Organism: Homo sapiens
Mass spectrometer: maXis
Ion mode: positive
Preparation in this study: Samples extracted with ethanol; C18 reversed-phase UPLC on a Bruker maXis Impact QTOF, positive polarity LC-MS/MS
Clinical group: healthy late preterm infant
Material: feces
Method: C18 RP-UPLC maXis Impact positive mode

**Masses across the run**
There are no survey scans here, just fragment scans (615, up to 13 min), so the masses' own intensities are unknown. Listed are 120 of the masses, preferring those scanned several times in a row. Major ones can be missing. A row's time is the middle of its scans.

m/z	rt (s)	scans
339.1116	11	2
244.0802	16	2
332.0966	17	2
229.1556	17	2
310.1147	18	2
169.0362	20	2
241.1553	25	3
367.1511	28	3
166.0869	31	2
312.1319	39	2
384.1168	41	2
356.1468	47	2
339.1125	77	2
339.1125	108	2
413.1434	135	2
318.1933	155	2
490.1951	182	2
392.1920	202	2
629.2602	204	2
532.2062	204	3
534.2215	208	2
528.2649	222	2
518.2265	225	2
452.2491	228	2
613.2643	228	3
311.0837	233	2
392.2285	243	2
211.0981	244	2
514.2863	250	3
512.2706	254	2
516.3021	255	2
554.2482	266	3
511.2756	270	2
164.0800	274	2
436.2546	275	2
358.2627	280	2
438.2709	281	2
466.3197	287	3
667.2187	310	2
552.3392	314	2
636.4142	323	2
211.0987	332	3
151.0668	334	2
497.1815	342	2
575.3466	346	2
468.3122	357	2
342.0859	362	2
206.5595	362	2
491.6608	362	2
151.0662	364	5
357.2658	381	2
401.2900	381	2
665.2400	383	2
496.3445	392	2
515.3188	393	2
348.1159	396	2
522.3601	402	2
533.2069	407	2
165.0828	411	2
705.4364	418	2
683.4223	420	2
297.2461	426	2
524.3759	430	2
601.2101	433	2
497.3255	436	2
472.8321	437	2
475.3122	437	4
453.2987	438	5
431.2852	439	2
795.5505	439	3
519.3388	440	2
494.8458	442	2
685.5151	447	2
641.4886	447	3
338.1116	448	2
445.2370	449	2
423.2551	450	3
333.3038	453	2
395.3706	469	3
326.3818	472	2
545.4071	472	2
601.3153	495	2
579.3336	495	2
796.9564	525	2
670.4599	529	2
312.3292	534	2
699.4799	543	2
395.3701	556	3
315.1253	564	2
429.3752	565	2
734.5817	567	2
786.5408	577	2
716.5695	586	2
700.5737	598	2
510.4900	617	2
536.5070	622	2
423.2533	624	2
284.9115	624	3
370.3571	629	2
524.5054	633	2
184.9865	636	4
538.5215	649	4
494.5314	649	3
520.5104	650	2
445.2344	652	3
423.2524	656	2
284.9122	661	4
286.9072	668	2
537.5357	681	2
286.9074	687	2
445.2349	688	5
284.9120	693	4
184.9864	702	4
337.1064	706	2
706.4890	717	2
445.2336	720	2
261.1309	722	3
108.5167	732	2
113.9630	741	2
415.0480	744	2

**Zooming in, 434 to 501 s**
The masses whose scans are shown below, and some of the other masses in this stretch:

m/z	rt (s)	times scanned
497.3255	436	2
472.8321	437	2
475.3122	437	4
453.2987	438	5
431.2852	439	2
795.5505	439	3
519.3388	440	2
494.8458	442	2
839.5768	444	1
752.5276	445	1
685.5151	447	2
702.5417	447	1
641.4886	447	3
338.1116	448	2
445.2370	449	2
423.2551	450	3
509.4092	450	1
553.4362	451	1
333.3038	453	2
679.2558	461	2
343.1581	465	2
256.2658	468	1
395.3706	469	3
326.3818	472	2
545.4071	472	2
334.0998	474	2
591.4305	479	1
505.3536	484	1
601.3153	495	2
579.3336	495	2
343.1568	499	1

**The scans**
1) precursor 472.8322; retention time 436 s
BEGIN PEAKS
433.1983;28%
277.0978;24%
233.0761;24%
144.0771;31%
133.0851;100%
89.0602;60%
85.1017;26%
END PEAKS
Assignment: Small ions: 89.0602 C4H9O2+, 85.1017 C6H13+. Possible markers: 89.0602 (polyethylene glycol unit). No formula scored well. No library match.

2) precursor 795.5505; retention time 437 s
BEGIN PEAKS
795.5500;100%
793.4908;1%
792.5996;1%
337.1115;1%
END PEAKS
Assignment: Tentative composition C39H80NaO14+. This ion alone may not settle the call.

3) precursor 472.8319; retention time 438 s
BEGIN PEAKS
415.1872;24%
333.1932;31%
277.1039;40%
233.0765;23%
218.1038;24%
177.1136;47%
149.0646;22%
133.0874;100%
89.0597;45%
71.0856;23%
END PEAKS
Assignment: Small ions: 89.0597 C4H9O2+, 71.0856 C5H11+. Possible markers: 89.0597 (polyethylene glycol unit). No formula scored well. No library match.

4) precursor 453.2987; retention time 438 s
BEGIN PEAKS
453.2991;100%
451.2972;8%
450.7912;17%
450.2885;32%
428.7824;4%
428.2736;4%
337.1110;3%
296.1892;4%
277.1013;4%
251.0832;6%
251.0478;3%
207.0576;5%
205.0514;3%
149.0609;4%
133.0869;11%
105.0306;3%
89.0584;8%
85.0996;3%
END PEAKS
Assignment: Ion formula C27H42NaO4+; adduct and structure open. This ion alone may not settle the call.

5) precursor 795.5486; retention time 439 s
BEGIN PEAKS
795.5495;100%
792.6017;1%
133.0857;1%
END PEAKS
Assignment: C39H80NaO14+; most likely C39H80O14 as [M+Na]+. No structure assigned. This ion alone may not settle the call.
Peaks: 795.5495 = C39H80NaO14+ precursor | 133.0857 = C6H13O3+

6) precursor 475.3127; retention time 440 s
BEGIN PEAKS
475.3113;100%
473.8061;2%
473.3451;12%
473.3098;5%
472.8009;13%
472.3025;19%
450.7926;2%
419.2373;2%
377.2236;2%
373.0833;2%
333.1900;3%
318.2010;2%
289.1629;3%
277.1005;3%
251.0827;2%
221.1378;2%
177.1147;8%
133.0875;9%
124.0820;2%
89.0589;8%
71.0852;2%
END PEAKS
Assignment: Small ions: 89.0589 C4H9O2+, 71.0852 C5H11+. Possible markers: 89.0589 (polyethylene glycol unit). No formula scored well. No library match.

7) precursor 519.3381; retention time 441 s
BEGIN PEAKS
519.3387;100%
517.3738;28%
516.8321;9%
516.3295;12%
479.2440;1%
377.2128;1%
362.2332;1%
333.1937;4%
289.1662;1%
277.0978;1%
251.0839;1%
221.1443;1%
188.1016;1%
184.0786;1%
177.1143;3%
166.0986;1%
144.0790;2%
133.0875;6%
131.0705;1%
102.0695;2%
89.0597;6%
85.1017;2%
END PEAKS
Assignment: Small ions: 89.0597 C4H9O2+, 85.1017 C6H13+. Possible markers: 89.0597 (polyethylene glycol unit). No formula scored well. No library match.

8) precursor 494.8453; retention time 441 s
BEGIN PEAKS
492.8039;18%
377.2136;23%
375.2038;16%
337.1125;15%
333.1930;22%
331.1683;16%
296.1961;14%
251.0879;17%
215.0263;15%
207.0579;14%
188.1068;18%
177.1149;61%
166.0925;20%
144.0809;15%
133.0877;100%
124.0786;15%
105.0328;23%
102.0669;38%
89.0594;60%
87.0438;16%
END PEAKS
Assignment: Small ions: 144.0809 C10H10N+, 89.0594 C4H9O2+, 87.0438 C4H7O2+. Possible markers: 89.0594 (polyethylene glycol unit). No formula scored well. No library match.

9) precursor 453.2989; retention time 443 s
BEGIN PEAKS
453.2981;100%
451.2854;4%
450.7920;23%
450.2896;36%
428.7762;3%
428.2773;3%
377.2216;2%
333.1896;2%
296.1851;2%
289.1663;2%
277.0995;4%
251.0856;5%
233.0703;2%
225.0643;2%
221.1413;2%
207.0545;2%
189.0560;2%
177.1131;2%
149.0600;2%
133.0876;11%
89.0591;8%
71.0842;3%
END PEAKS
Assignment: Tentative composition C27H42NaO4+. This ion alone may not settle the call.

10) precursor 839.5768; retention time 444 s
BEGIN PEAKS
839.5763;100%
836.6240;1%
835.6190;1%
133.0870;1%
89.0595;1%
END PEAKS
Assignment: Tentative composition C41H84NaO15+. This scan alone may not settle the call.
Peaks: 839.5763 = C41H84NaO15+ precursor | 133.0870 = C6H13O3+ | 89.0595 = C4H9O2+
Candidates for C41H84O15 [M+Na]+, with the chance of each: CCCCCCCCCCCCCOCCOCCOCCOCCOCCOCCOCCOCCOCCOCCOCCOCCOCCOCCO (0.29) | CC(C)CCCCCCCCCCOCCOCCOCCOCCOCCOCCOCCOCCOCCOCCOCCOCCOCCOCCO (0.03) | something else (0.68)

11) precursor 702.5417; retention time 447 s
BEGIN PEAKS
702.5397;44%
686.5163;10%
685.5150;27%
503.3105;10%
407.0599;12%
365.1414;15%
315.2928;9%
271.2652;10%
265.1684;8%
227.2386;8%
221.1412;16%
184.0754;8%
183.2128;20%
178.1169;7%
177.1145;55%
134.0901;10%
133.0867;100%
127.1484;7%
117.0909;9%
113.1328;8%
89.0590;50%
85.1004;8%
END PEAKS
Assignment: Tentative composition C35H76NO12+. This scan alone may not settle the call.
Peaks: 702.5397 = C35H76NO12+ precursor | 685.5150 = C35H73O12+ (NH3 lost) | 503.3105 = C22H47O12+ | 271.2652 = C17H35O2+ | 227.2386 = C15H31O+ | 184.0754 = C12H10NO+ | 133.0867 = C6H13O3+ | 127.1484 = C9H19+ | 117.0909 = C6H13O2+ | 113.1328 = C8H17+ | 89.0590 = C4H9O2+ | 85.1004 = C6H13+

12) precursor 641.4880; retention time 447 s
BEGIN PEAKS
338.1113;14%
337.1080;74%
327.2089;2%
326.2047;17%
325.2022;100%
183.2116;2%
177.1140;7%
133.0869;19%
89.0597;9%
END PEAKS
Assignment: Ion formula C33H69O11+; adduct and structure open. This scan alone may not settle the call.
Peaks: 325.2022 = C18H29O5+ | 177.1140 = C8H17O4+ | 133.0869 = C6H13O3+ | 89.0597 = C4H9O2+

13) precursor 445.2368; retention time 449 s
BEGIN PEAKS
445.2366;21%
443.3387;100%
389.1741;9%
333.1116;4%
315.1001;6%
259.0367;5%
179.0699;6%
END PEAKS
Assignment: Tentative composition C20H39NaO7P+. Some main peaks are unassigned, so the spectrum may be mixed.

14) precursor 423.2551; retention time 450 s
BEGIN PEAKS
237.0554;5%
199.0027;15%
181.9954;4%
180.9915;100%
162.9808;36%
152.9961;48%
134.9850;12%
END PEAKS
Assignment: Tentatively dibutyl 2-dibutoxyphosphorylbutanedioate, CCCCOC(=O)CC(C(=O)OCCCC)P(=O)(OCCCC)OCCCC (C20H39O7P, [M+H]+). This scan alone may not settle the call.
Peaks: 180.9915 = C4H6O6P+ | 162.9808 = C4H4O5P+ | 152.9961 = C3H6O5P+ | 134.9850 = C3H4O4P+
Candidates for C20H39O7P [M+H]+, with the chance of each: dibutyl 2-dibutoxyphosphorylbutanedioate, CCCCOC(=O)CC(C(=O)OCCCC)P(=O)(OCCCC)OCCCC (0.58) | something else (0.42)

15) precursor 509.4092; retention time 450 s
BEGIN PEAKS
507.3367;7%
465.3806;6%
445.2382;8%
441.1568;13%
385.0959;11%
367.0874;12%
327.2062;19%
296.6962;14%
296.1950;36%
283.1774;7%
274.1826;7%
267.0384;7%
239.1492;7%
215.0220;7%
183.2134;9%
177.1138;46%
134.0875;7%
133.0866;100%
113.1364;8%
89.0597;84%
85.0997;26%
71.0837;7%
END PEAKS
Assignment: C27H57O8+; most likely C27H56O8 as [M+H]+. No structure assigned. This scan alone may not settle the call.
Peaks: 465.3806 = C25H53O7+ (C2H4O lost) | 283.1774 = C12H27O7+ | 239.1492 = C10H23O6+
Candidates for C27H56O8 [M+H]+, with the chance of each: CCCCCCCCCCCCCOCCOCCOCCOCCOCCOCCOCCO (0.12) | CC(C)CCCCCCCCCCOCCOCCOCCOCCOCCOCCOCCO (0.08) | something else (0.80)

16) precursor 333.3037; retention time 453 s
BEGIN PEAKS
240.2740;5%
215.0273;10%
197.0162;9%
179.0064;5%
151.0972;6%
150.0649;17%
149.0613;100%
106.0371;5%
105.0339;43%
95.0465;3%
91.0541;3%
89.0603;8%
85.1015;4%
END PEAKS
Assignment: Tentative composition C19H41O4+. This scan alone may not settle the call. Some main peaks are unassigned, so the spectrum may be mixed.

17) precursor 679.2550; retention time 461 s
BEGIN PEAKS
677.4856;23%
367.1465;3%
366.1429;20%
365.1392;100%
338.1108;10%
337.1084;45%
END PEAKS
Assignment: Formula candidates: C40H39O10+, score 0.14. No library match.

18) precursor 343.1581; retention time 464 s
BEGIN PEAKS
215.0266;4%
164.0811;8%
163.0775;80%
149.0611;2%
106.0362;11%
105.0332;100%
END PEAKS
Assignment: C20H23O5+; most likely C20H22O5 as [M+H]+. No structure assigned. Class: Benzene and substituted derivatives. This scan alone may not settle the call.
Peaks: 105.0332 = C7H5O+

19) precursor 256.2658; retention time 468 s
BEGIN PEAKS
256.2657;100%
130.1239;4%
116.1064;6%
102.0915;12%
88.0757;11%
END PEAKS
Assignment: [M+H]+ of C16H33NO; probably Palmitamide, CCCCCCCCCCCCCCCC(N)=O or a near isomer. Class: Fatty Acyls.
Peaks: 256.2657 = C16H34NO+ precursor | 130.1239 = C7H16NO+ | 116.1064 = C6H14NO+ | 102.0915 = C5H12NO+ | 88.0757 = C4H10NO+

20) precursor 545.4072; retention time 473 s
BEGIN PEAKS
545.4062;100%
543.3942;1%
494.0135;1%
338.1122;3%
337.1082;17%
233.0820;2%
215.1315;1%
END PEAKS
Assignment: Tentative composition C28H58NaO8+. This ion alone may not settle the call.

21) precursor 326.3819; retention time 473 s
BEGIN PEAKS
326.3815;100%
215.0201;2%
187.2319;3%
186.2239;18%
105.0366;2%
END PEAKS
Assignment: Ion formula C22H48N+; adduct and structure open. This scan alone may not settle the call.

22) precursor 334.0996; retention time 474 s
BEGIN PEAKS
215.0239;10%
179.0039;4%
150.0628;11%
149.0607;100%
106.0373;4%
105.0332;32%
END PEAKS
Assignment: No formula scored well. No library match.

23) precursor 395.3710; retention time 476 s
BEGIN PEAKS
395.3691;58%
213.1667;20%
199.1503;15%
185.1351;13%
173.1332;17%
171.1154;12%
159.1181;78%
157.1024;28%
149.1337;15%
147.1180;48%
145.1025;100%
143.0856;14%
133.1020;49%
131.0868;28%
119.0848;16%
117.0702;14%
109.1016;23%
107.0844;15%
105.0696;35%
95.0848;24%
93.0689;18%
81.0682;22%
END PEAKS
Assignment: C29H47+; most likely C29H50O2 as [M+H-2H2O]+. No structure assigned.
Peaks: 395.3691 = C29H47+ precursor | 199.1503 = C15H19+ | 173.1332 = C13H17+ | 159.1181 = C12H15+ | 157.1024 = C12H13+ | 149.1337 = C11H17+ | 147.1180 = C11H15+ | 145.1025 = C11H13+ | 143.0856 = C11H11+ | 133.1020 = C10H13+ | 131.0868 = C10H11+ | 119.0848 = C9H11+ | 117.0702 = C9H9+ | 109.1016 = C8H13+ | 107.0844 = C8H11+ | 105.0696 = C8H9+ | 95.0848 = C7H11+ | 93.0689 = C7H9+

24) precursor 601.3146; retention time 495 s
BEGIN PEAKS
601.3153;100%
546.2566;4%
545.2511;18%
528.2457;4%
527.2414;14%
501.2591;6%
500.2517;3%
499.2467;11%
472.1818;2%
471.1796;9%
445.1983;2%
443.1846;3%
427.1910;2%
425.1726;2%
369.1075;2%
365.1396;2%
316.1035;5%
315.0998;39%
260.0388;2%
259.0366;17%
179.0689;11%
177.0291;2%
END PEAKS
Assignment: C28H51NaO10P+; most likely C28H51O10P as [M+Na]+. No structure assigned.
Peaks: 601.3153 = C28H51NaO10P+ precursor | 545.2511 = C24H43NaO10P+ (C4H8 lost) | 527.2414 = C24H41NaO9P+ (C4H10O lost) | 471.1796 = C20H33NaO9P+ | 443.1846 = C19H33NaO8P+ | 179.0689 = C8H12NaO3+ | 177.0291 = C4H11NaO4P+

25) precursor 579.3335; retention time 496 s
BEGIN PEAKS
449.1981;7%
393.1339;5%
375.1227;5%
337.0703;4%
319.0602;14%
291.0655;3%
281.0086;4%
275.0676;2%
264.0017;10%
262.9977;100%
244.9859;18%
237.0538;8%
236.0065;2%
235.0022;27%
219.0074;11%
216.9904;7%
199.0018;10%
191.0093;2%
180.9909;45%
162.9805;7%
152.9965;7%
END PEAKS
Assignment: Comes out with scan 24, and together they fit one molecule, C28H51O10P, as [M+Na]+ there and [M+H]+ here. That would make the ion C28H52O10P+.

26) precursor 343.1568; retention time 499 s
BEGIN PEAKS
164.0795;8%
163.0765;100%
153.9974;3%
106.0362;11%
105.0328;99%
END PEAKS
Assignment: Tentatively Di(propylene glycol) dibenzoate, CC(COCC(C)OC(=O)c1ccccc1)OC(=O)c1ccccc1 (C20H22O5, [M+H]+).
Peaks: 163.0765 = C10H11O2+ | 105.0328 = C7H5O+
Candidates for C20H22O5 [M+H]+, with the chance of each: Di(propylene glycol) dibenzoate, CC(COCC(C)OC(=O)c1ccccc1)OC(=O)c1ccccc1 (0.61) | 2-(2-benzoyloxypropoxy)propyl benzoate, CC(COC(=O)c1ccccc1)OCC(C)OC(=O)c1ccccc1 (0.11) | 3-(3-benzoyloxypropoxy)propyl benzoate, O=C(OCCCOCCCOC(=O)c1ccccc1)c1ccccc1 (0.10) | 2-(1-benzoyloxypropan-2-yloxy)propyl benzoate, CC(COC(=O)c1ccccc1)OC(C)COC(=O)c1ccccc1 (0.09) | something else (0.09)

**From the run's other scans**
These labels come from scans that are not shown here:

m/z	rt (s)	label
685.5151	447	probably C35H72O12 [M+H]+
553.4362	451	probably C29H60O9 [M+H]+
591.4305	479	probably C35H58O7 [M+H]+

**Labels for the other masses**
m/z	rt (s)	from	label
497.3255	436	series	probably an ethoxylated polymer, one of a series 44.026 Da apart in neutral mass
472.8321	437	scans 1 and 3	unlabelled
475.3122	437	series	probably an ethoxylated polymer, one of a series 44.026 Da apart in neutral mass
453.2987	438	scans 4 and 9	probably C27H42NaO4+, in a PEG-type series, so probably a contaminant
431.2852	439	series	probably an ethoxylated polymer, one of a series 44.026 Da apart in neutral mass
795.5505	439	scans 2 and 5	probably C39H80O14 [M+Na]+
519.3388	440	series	probably an ethoxylated polymer, one of a series 44.026 Da apart in neutral mass
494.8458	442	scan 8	unlabelled
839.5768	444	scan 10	tentatively C41H84NaO15+
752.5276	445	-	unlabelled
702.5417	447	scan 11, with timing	probably [M+NH4]+ of the molecule that gives 685.5151 (C35H72O12)
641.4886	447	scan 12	probably C33H69O11+
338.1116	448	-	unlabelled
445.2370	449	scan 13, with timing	probably [M+Na]+ of the molecule that gives 423.2551 (tentatively dibutyl 2-dibutoxyphosphorylbutanedioate), usually a lab contaminant
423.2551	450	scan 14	tentatively dibutyl 2-dibutoxyphosphorylbutanedioate, C20H39O7P [M+H]+, usually a lab contaminant
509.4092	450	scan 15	probably C27H56O8 [M+H]+
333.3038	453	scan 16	tentatively C19H41O4+ (the spectrum may be mixed)
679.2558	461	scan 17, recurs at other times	unlabelled (perhaps background, or a peak's tail)
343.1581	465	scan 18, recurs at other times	probably C20H22O5 [M+H]+ (perhaps background, or a peak's tail)
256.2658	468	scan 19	likely Palmitamide or an isomer, C16H33NO [M+H]+, usually a lab contaminant
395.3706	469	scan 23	probably C29H50O2 [M+H-2H2O]+
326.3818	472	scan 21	probably C22H48N+
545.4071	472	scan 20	tentatively C28H58NaO8+
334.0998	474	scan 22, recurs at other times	unlabelled (perhaps background, or a peak's tail)
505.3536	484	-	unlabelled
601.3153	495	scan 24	probably C28H51O10P [M+Na]+
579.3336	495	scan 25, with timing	probably [M+H]+ of the molecule that gives 601.3153 (C28H51O10P)
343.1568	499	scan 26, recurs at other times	tentatively Di(propylene glycol) dibenzoate, C20H22O5 [M+H]+, usually a lab contaminant (perhaps background, or a peak's tail)

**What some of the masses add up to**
- At 447 s, 2 masses probably come from one molecule, C35H72O12: 685.5151 [M+H]+ and 702.5417 [M+NH4]+.
- At 450 s, 2 masses probably come from one molecule, tentatively dibutyl 2-dibutoxyphosphorylbutanedioate (C20H39O7P), usually a lab contaminant: 423.2551 [M+H]+ and 445.2370 [M+Na]+.
- At 495 s, 2 masses probably come from one molecule, C28H51O10P: 601.3153 [M+Na]+ and 579.3336 [M+H]+.